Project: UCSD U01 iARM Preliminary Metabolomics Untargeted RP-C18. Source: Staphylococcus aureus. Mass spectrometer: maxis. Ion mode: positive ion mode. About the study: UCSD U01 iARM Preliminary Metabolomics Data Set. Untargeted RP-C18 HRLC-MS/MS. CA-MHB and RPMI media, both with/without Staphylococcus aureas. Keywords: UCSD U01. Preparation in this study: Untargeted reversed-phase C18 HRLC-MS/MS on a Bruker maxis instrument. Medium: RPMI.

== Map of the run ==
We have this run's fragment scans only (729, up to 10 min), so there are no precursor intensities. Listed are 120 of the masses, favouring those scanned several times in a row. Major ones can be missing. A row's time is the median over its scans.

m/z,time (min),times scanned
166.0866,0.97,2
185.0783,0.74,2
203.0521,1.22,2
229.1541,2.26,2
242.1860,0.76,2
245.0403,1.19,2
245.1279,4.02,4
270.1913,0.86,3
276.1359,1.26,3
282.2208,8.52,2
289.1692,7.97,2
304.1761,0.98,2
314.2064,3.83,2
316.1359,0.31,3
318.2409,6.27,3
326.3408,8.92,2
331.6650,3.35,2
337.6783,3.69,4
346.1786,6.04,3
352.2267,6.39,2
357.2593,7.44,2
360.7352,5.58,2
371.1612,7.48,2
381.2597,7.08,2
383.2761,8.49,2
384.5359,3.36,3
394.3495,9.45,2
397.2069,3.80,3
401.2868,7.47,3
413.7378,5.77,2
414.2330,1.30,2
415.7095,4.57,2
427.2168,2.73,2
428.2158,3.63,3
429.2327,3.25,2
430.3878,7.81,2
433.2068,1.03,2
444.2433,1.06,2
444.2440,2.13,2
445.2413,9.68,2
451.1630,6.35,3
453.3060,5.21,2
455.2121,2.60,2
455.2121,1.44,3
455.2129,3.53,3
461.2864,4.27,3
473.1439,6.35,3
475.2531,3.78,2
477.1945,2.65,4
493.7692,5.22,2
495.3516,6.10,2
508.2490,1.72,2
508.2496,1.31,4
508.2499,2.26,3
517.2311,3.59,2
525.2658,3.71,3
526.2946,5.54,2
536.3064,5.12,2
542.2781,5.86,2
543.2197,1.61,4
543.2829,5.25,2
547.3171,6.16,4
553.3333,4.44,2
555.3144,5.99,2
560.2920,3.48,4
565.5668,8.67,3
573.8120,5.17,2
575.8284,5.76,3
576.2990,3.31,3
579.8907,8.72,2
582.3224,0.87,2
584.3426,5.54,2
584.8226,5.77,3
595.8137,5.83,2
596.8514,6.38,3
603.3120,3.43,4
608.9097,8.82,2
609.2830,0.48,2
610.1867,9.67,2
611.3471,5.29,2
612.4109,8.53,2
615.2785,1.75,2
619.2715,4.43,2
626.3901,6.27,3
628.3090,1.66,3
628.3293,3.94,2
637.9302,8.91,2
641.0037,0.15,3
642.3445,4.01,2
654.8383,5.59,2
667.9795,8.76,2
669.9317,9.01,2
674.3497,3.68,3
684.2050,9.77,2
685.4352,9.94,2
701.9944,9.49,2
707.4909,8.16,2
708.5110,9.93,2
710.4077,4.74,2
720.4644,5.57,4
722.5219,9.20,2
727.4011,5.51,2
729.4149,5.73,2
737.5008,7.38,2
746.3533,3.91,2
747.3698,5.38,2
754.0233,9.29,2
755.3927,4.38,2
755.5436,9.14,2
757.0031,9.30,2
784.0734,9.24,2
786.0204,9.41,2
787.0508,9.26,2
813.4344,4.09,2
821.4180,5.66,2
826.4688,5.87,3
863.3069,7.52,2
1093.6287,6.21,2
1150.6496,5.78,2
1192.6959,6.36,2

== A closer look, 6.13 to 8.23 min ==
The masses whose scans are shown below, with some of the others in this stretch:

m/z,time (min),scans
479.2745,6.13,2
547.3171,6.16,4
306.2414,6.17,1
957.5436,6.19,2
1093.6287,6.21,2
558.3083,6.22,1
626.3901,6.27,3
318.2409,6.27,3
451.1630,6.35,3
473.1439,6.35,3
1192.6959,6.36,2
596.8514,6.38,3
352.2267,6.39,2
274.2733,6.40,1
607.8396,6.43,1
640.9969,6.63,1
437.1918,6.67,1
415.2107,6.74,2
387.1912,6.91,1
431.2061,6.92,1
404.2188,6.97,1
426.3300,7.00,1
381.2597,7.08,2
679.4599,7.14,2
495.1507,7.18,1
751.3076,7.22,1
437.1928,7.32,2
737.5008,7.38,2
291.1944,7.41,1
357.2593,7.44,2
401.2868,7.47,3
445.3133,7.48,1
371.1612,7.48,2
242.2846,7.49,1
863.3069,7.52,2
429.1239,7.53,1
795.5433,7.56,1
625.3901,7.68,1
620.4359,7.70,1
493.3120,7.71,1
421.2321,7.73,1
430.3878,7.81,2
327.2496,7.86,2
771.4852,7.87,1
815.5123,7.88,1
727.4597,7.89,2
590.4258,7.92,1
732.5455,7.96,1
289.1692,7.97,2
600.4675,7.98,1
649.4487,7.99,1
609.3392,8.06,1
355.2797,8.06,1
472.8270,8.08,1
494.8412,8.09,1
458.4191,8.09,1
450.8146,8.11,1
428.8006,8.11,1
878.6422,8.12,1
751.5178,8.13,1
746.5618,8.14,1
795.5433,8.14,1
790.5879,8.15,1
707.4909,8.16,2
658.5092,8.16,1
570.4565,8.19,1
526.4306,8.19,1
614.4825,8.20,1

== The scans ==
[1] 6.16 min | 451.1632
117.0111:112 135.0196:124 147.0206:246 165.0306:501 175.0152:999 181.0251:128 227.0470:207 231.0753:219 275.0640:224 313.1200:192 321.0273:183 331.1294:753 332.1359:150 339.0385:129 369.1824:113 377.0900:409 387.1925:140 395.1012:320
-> Tentative composition C19H33O8P2+.
Fragment ions:
- 135.0196 C4H8O3P+
- 147.0206 C5H8O3P+
- 165.0306 C5H10O4P+
- 175.0152 C6H8O4P+
- 181.0251 C5H10O5P+
- 227.0470 C10H12O4P+
- 313.1200 C15H22O5P+
- 321.0273 C11H15O7P2+
- 339.0385 C11H17O8P2+
- 369.1824 C19H30O5P+ (H3O3P lost)
- 377.0900 C15H23O7P2+ (C4H10O lost)
- 395.1012 C15H25O8P2+ (C4H8 lost)

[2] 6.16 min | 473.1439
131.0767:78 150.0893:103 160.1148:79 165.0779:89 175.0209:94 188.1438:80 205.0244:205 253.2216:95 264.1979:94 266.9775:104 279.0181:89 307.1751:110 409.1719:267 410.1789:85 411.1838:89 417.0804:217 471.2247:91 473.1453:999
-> Precursor loses C4H8 to 417.0804.

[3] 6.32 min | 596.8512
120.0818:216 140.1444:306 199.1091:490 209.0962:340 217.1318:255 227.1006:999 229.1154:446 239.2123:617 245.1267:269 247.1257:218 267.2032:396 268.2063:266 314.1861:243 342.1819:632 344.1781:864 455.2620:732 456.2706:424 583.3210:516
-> Low-mass fragments fit 140.1444 C9H18N+.

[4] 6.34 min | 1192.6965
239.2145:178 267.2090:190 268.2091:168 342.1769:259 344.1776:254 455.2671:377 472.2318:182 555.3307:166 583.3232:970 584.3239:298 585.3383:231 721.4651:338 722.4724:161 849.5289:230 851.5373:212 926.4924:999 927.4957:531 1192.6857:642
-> Tentative composition C60H94N11O14+.
Fragment ions:
- 239.2145 C14H27N2O+

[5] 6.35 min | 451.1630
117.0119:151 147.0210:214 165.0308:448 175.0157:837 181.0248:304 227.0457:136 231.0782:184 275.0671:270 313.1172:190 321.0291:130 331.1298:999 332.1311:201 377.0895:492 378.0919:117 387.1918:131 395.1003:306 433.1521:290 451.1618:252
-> Tentative composition C19H33O8P2+.
Fragment ions:
- 147.0210 C5H8O3P+
- 165.0308 C5H10O4P+
- 175.0157 C6H8O4P+
- 181.0248 C5H10O5P+
- 227.0457 C10H12O4P+
- 231.0782 C10H16O4P+
- 321.0291 C11H15O7P2+
- 377.0895 C15H23O7P2+ (C4H10O lost)
- 395.1003 C15H25O8P2+ (C4H8 lost)
- 433.1521 C19H31O7P2+ (H2O lost)
- 451.1618 C19H33O8P2+ precursor

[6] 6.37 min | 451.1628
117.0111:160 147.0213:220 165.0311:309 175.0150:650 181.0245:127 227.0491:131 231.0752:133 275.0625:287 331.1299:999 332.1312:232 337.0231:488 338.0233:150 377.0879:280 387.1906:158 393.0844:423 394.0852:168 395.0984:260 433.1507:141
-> Tentative composition C19H33O8P2+.
Fragment ions:
- 147.0213 C5H8O3P+
- 165.0311 C5H10O4P+
- 175.0150 C6H8O4P+
- 275.0625 C11H17O4P2+
- 337.0231 C11H15O8P2+
- 393.0844 C15H23O8P2+ (C4H10 lost)
- 433.1507 C19H31O7P2+ (H2O lost)

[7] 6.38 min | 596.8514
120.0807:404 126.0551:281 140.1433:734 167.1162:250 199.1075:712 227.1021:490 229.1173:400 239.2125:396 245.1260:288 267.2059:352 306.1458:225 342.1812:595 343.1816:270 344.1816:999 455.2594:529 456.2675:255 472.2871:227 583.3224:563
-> Low-mass fragments fit 140.1433 C9H18N+.

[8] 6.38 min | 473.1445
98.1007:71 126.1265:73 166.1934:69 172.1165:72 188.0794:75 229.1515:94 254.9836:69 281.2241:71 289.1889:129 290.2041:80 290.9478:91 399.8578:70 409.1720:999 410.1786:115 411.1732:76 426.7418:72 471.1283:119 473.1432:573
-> Low-mass fragments fit 126.1265 C8H16N+.

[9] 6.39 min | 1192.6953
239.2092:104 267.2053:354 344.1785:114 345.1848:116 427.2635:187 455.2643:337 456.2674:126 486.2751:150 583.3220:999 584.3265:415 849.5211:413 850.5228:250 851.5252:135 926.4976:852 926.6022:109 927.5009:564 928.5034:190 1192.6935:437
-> Tentative composition C60H94N11O14+.

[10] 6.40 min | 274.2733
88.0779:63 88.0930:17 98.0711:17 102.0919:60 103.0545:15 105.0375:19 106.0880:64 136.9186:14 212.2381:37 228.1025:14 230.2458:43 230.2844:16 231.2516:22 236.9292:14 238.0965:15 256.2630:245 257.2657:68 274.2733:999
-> Likely formula C16H35NO2 ([M+H]+, ion C16H36NO2+).
Fragment ions:
- 102.0919 C5H12NO+
- 106.0880 C4H12NO2+
- 212.2381 C14H30N+ (C2H6O2 lost)
- 256.2630 C16H34NO+ (H2O lost)
- 274.2733 C16H36NO2+ precursor
Possible structures (probability):
- 0.25 Lauryldiethanolamine, CCCCCCCCCCCCN(CCO)CCO as [M+H]+
- 0.08 Palmitic acid, CCCCCCCCCCCCCCCC(=O)O as [M+NH4]+
- 0.67 something else

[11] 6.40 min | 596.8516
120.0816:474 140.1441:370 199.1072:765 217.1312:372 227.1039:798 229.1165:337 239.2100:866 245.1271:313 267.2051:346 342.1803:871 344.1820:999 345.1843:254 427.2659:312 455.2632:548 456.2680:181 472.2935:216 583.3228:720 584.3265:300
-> Low-mass fragments fit 140.1441 C9H18N+.

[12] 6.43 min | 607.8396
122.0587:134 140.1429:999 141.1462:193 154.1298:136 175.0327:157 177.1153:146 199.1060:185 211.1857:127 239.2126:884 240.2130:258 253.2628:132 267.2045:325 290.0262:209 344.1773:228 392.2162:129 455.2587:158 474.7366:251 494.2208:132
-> Low-mass fragments fit 140.1429 C9H18N+.

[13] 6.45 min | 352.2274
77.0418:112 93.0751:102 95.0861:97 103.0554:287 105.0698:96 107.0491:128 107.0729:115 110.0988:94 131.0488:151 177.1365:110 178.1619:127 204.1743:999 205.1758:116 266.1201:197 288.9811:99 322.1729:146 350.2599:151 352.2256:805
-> Tentative composition C23H30NO2+.
Fragment ions:
- 95.0861 C7H11+
- 103.0554 C8H7+
- 105.0698 C8H9+
- 107.0491 C7H7O+
- 131.0488 C9H7O+
- 204.1743 C14H22N+
- 266.1201 C17H16NO2+ (C6H14 lost)
- 352.2256 C23H30NO2+ precursor
Possible structures for C23H29NO2 [M+H]+ (probability):
- 0.14 Cc1ccc(CCC2CCN(C(=O)CCc3ccccc3O)CC2)cc1
- 0.86 something else

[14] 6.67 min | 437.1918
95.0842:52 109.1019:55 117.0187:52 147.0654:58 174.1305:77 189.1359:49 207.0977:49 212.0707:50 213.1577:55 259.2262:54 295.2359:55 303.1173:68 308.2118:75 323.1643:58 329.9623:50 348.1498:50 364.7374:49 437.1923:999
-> Tentative composition C24H30NaO6+. Another ion of the same compound would help confirm this.

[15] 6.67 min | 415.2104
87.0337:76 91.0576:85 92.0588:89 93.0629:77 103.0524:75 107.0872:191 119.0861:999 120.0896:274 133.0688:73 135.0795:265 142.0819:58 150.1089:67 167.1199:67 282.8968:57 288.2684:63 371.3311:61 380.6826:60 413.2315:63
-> Likely formula C24H30O6 ([M+H]+, ion C24H31O6+).
Fragment ions:
- 107.0872 C8H11+
- 119.0861 C9H11+
- 135.0795 C9H11O+

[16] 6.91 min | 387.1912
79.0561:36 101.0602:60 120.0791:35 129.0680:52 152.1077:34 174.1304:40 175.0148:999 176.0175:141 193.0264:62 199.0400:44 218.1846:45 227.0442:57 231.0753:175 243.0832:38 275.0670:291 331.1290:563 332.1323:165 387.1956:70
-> Tentative composition C19H32O6P+.
Fragment ions:
- 101.0602 C5H9O2+
- 175.0148 C6H8O4P+
- 193.0264 C6H10O5P+
- 199.0400 C12H7O3+
- 275.0670 C11H16O6P+
- 331.1290 C15H24O6P+ (C4H8 lost)
- 387.1956 C19H32O6P+ precursor
Possible structures for C19H31O6P [M+H]+ (probability):
- 0.18 CC(C)(C)c1ccc(OP2(=O)OCC(CO)(CO)CO2)c(C(C)(C)C)c1 (in silico)
- 0.82 something else

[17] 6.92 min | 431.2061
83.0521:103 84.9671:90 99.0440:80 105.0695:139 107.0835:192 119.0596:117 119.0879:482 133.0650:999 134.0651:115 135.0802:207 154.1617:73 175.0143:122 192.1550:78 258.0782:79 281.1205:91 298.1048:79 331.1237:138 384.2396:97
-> Tentative composition C24H31O7+.
Fragment ions:
- 99.0440 C5H7O2+
- 105.0695 C8H9+
- 133.0650 C9H9O+
- 135.0802 C9H11O+
- 281.1205 C18H17O3+

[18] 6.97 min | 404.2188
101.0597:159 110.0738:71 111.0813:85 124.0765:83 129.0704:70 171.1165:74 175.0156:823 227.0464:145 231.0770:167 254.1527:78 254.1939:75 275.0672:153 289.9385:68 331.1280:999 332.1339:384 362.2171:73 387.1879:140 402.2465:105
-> Tentative composition C19H35NO6P+.
Fragment ions:
- 101.0597 C5H9O2+
- 111.0813 C7H11O+
- 129.0704 C10H9+
- 171.1165 C13H15+
- 175.0156 C6H8O4P+
- 231.0770 C10H16O4P+
- 254.1939 C18H24N+
- 275.0672 C11H16O6P+
- 331.1280 C15H24O6P+ (C4H11N lost)
Possible structures for C19H31O6P [M+NH4]+ (probability):
- 0.16 CC(C)(C)c1ccc(OP2(=O)OCC(CO)(CO)CO2)c(C(C)(C)C)c1 (in silico)
- 0.84 something else

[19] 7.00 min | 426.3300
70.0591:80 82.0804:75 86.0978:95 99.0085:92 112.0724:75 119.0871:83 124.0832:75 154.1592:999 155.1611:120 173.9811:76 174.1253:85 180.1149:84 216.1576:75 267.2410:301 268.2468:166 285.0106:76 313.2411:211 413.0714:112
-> Low-mass fragments fit 154.1592 C10H20N+, 99.0085 C4H3O3+, 86.0978 C5H12N+.

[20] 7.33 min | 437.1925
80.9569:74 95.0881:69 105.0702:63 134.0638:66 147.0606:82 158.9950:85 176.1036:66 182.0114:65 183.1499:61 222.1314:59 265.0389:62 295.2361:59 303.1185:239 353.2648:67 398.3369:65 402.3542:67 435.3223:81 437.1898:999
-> Tentative composition C24H30NaO6+. Another ion of the same compound would help confirm this.

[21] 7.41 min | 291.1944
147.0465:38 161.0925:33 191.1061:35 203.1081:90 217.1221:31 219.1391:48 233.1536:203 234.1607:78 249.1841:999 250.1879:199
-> Ion formula C18H27O3+; adduct and structure open.
Fragment ions:
- 203.1081 C13H15O2+ (C5H12O lost)
- 219.1391 C14H19O2+ (C4H8O lost)
- 233.1536 C15H21O2+ (C3H6O lost)
- 249.1841 C16H25O2+ (C2H2O lost)
Possible structures (probability):
- 0.08 COC(=O)CC(O)c1cc(C(C)(C)C)c(O)c(C(C)(C)C)c1 as [M+H-H2O]+
- 0.05 1-(3,5-ditert-butyl-4-hydroxyphenyl)butane-1,3-dione, CC(=O)CC(=O)c1cc(C(C)(C)C)c(O)c(C(C)(C)C)c1 as [M+H]+
- 0.87 something else

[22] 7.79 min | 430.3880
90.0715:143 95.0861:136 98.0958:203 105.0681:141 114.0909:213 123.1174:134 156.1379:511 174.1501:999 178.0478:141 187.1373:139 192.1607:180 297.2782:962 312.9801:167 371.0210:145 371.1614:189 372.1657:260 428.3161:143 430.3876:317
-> Tentatively bis(2-hydroxyethyl)-methyl-(2-octadecanoyloxyethyl)azanium, CCCCCCCCCCCCCCCCCC(=O)OCC[N+](C)(CCO)CCO or a related isomer (C25H52NO4, [M]+). A better scan would help confirm this.
Fragment ions:
- 95.0861 C7H11+
- 98.0958 C6H12N+
- 114.0909 C6H12NO+
- 123.1174 C9H15+
- 156.1379 C9H18NO+
- 174.1501 C9H20NO2+
- 192.1607 C9H22NO3+
- 297.2782 C19H37O2+
- 430.3876 C25H52NO4+ precursor

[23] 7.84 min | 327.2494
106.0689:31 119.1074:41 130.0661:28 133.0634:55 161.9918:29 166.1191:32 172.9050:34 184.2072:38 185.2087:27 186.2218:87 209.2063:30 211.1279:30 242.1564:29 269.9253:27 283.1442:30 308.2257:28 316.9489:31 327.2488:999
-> Low-mass fragments fit 119.1074 C6H15O2+.

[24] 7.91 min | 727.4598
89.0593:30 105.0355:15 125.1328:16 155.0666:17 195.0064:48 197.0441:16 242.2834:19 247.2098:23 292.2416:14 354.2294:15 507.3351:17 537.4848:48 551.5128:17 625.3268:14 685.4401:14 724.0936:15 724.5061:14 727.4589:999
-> Tentative composition C37H68NaO12+. Another ion of the same compound would help confirm this.

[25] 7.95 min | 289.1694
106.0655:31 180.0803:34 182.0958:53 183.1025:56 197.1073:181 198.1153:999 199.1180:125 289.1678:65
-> Tentatively DTPD, Cc1ccccc1Nc1ccc(Nc2ccccc2C)cc1 (C20H20N2, [M+H]+). Class: Benzene and substituted derivatives.
Fragment ions:
- 182.0958 C13H12N+
- 197.1073 C13H13N2+ (C7H8 lost)
- 289.1678 C20H21N2+ precursor
Possible structures for C20H20N2 [M+H]+ (probability):
- 0.68 DTPD, Cc1ccccc1Nc1ccc(Nc2ccccc2C)cc1
- 0.08 1-N,4-N-bis(4-methylphenyl)benzene-1,4-diamine, Cc1ccc(Nc2ccc(Nc3ccc(C)cc3)cc2)cc1
- 0.03 1-N,4-N-bis(3-methylphenyl)benzene-1,4-diamine, Cc1cccc(Nc2ccc(Nc3cccc(C)c3)cc2)c1
- 0.21 something else

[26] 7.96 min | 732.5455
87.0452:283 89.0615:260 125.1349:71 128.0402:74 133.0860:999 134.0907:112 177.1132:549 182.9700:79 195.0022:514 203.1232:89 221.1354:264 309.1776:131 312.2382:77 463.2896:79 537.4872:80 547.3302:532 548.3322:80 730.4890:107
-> Tentative composition C36H78NO13+.
Fragment ions:
- 87.0452 C4H7O2+
- 89.0615 C4H9O2+
- 133.0860 C6H13O3+
- 177.1132 C8H17O4+
- 221.1354 C17H17+
- 537.4872 C34H65O4+
- 547.3302 C24H51O13+

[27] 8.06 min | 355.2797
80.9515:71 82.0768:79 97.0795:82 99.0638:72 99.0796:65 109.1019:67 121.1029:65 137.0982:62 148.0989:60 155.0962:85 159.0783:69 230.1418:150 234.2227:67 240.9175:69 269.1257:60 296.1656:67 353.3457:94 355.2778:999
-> Low-mass fragments fit 137.0982 C9H13O+, 121.1029 C9H13+.

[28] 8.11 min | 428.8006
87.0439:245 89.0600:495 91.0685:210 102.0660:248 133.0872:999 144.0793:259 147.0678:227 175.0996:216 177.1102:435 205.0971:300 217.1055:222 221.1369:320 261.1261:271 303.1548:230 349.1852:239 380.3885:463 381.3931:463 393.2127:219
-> Low-mass fragments fit 89.0600 C4H9O2+, 87.0439 C4H7O2+. Possible markers: 89.0600 (polyethylene glycol unit).

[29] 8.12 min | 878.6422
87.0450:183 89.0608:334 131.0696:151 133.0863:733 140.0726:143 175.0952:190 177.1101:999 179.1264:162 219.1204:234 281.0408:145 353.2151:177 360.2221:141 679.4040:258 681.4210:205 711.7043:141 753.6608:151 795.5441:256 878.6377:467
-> Low-mass fragments fit 89.0608 C4H9O2+, 87.0450 C4H7O2+. Possible markers: 89.0608 (polyethylene glycol unit).

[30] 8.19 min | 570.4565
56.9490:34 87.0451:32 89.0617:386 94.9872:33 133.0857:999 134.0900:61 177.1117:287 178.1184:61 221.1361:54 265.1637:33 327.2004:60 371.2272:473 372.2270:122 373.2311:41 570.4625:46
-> Likely formula C29H60O9 ([M+NH4]+, ion C29H64NO9+). Class: Organooxygen compounds.
Fragment ions:
- 89.0617 C4H9O2+
- 133.0857 C6H13O3+
- 177.1117 C8H17O4+
- 327.2004 C14H31O8+
- 371.2272 C16H35O9+
- 372.2270 C15H34NO9+
- 570.4625 C29H64NO9+ precursor
Possible structures for C29H60O9 [M+NH4]+ (probability):
- 0.26 CCCCCCCCCCCC(C)OCCOCCOCCOCCOCCOCCOCCOCCO
- 0.14 CCCCCCCCCCCCCOCCOCCOCCOCCOCCOCCOCCOCCO
- 0.04 CCCCCCCCCCC(CC)OCCOCCOCCOCCOCCOCCOCCOCCO (in silico)
- 0.03 CCCCCCC(CCCCCC)OCCOCCOCCOCCOCCOCCOCCOCCO (in silico)
- 0.53 something else

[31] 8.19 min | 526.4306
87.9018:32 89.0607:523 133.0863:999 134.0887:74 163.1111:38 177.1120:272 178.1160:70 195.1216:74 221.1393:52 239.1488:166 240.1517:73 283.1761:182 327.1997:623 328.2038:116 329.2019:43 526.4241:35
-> Likely formula C27H56O8 ([M+NH4]+, ion C27H60NO8+). Class: Organooxygen compounds.
Fragment ions:
- 195.1216 C8H19O5+
- 239.1488 C10H23O6+
- 283.1761 C12H27O7+
- 327.1997 C14H31O8+
Possible structures for C27H56O8 [M+NH4]+ (probability):
- 0.19 CCCCCCCCCCCCCOCCOCCOCCOCCOCCOCCOCCO
- 0.10 CCCCCCCCCCCC(C)OCCOCCOCCOCCOCCOCCOCCO (in silico)
- 0.71 something else

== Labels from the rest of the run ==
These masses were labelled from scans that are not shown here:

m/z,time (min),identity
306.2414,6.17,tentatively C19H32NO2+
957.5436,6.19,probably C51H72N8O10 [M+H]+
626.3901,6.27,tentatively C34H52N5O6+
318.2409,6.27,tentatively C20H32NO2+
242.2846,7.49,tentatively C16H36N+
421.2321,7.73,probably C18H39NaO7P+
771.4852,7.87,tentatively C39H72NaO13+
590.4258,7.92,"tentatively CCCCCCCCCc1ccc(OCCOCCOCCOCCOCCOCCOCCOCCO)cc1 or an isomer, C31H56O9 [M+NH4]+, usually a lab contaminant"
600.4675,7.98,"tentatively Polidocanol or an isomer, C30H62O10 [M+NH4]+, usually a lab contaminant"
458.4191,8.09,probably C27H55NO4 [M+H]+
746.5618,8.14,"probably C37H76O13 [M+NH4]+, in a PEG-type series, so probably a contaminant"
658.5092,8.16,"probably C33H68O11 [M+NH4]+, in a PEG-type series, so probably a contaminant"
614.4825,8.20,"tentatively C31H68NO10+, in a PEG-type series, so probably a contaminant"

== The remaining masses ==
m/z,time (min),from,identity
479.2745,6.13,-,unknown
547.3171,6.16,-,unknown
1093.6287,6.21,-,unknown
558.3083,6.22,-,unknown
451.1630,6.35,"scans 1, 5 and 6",tentatively C19H33O8P2+
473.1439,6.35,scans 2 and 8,unknown
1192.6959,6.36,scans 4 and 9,tentatively C60H94N11O14+
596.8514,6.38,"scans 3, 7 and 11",unknown
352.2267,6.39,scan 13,tentatively C23H30NO2+
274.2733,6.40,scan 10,probably C16H35NO2 [M+H]+
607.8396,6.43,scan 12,unknown
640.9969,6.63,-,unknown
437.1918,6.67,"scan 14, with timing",probably [M+Na]+ of the molecule that gives 415.2107 (C24H30O6)
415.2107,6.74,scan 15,probably C24H30O6 [M+H]+
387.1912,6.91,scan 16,tentatively C19H32O6P+
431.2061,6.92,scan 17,tentatively C24H31O7+
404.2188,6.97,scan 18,tentatively C19H35NO6P+
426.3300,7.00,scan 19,unknown
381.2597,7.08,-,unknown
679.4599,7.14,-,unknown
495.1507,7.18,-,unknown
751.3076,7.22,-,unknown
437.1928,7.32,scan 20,tentatively C24H30NaO6+
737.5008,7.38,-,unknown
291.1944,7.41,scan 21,C18H27O3+
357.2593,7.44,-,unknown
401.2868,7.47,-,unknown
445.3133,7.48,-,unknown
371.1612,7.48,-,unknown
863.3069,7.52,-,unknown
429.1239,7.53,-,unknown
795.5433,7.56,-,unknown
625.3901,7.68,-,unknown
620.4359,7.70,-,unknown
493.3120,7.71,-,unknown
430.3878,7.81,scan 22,"tentatively bis(2-hydroxyethyl)-methyl-(2-octadecanoyloxyethyl)azanium or an isomer, C25H52NO4 [M]+, usually a lab contaminant"
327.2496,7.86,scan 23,unknown
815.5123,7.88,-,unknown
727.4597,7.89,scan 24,tentatively C37H68NaO12+
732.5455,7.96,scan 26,tentatively C36H78NO13+
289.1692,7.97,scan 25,"tentatively DTPD, C20H20N2 [M+H]+, usually a lab contaminant"
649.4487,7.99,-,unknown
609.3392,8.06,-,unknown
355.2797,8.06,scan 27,unknown
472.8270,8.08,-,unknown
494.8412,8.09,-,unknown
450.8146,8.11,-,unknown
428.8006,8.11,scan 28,unknown
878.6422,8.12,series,"probably a PEG-type polymer or detergent, one of a series with steps of C2H4O"
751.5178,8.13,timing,"probably [M+Na]+ of the molecule that gives 746.5618 (C37H76O13), in a PEG-type series, so probably a contaminant"
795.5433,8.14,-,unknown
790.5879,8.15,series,"probably a PEG-type polymer or detergent, one of a series with steps of C2H4O"
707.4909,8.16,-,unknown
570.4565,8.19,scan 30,"probably C29H60O9 [M+NH4]+, in a PEG-type series, so probably a contaminant"
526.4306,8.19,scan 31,"probably C27H56O8 [M+NH4]+, in a PEG-type series, so probably a contaminant"

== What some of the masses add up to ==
- At 6.74 min, 2 masses probably come from one molecule, C24H30O6: 415.2107 [M+H]+ and 437.1918 [M+Na]+.
- At 8.14 min, 2 masses probably come from one molecule, C37H76O13, in a PEG-type series, so probably a contaminant: 746.5618 [M+NH4]+ and 751.5178 [M+Na]+.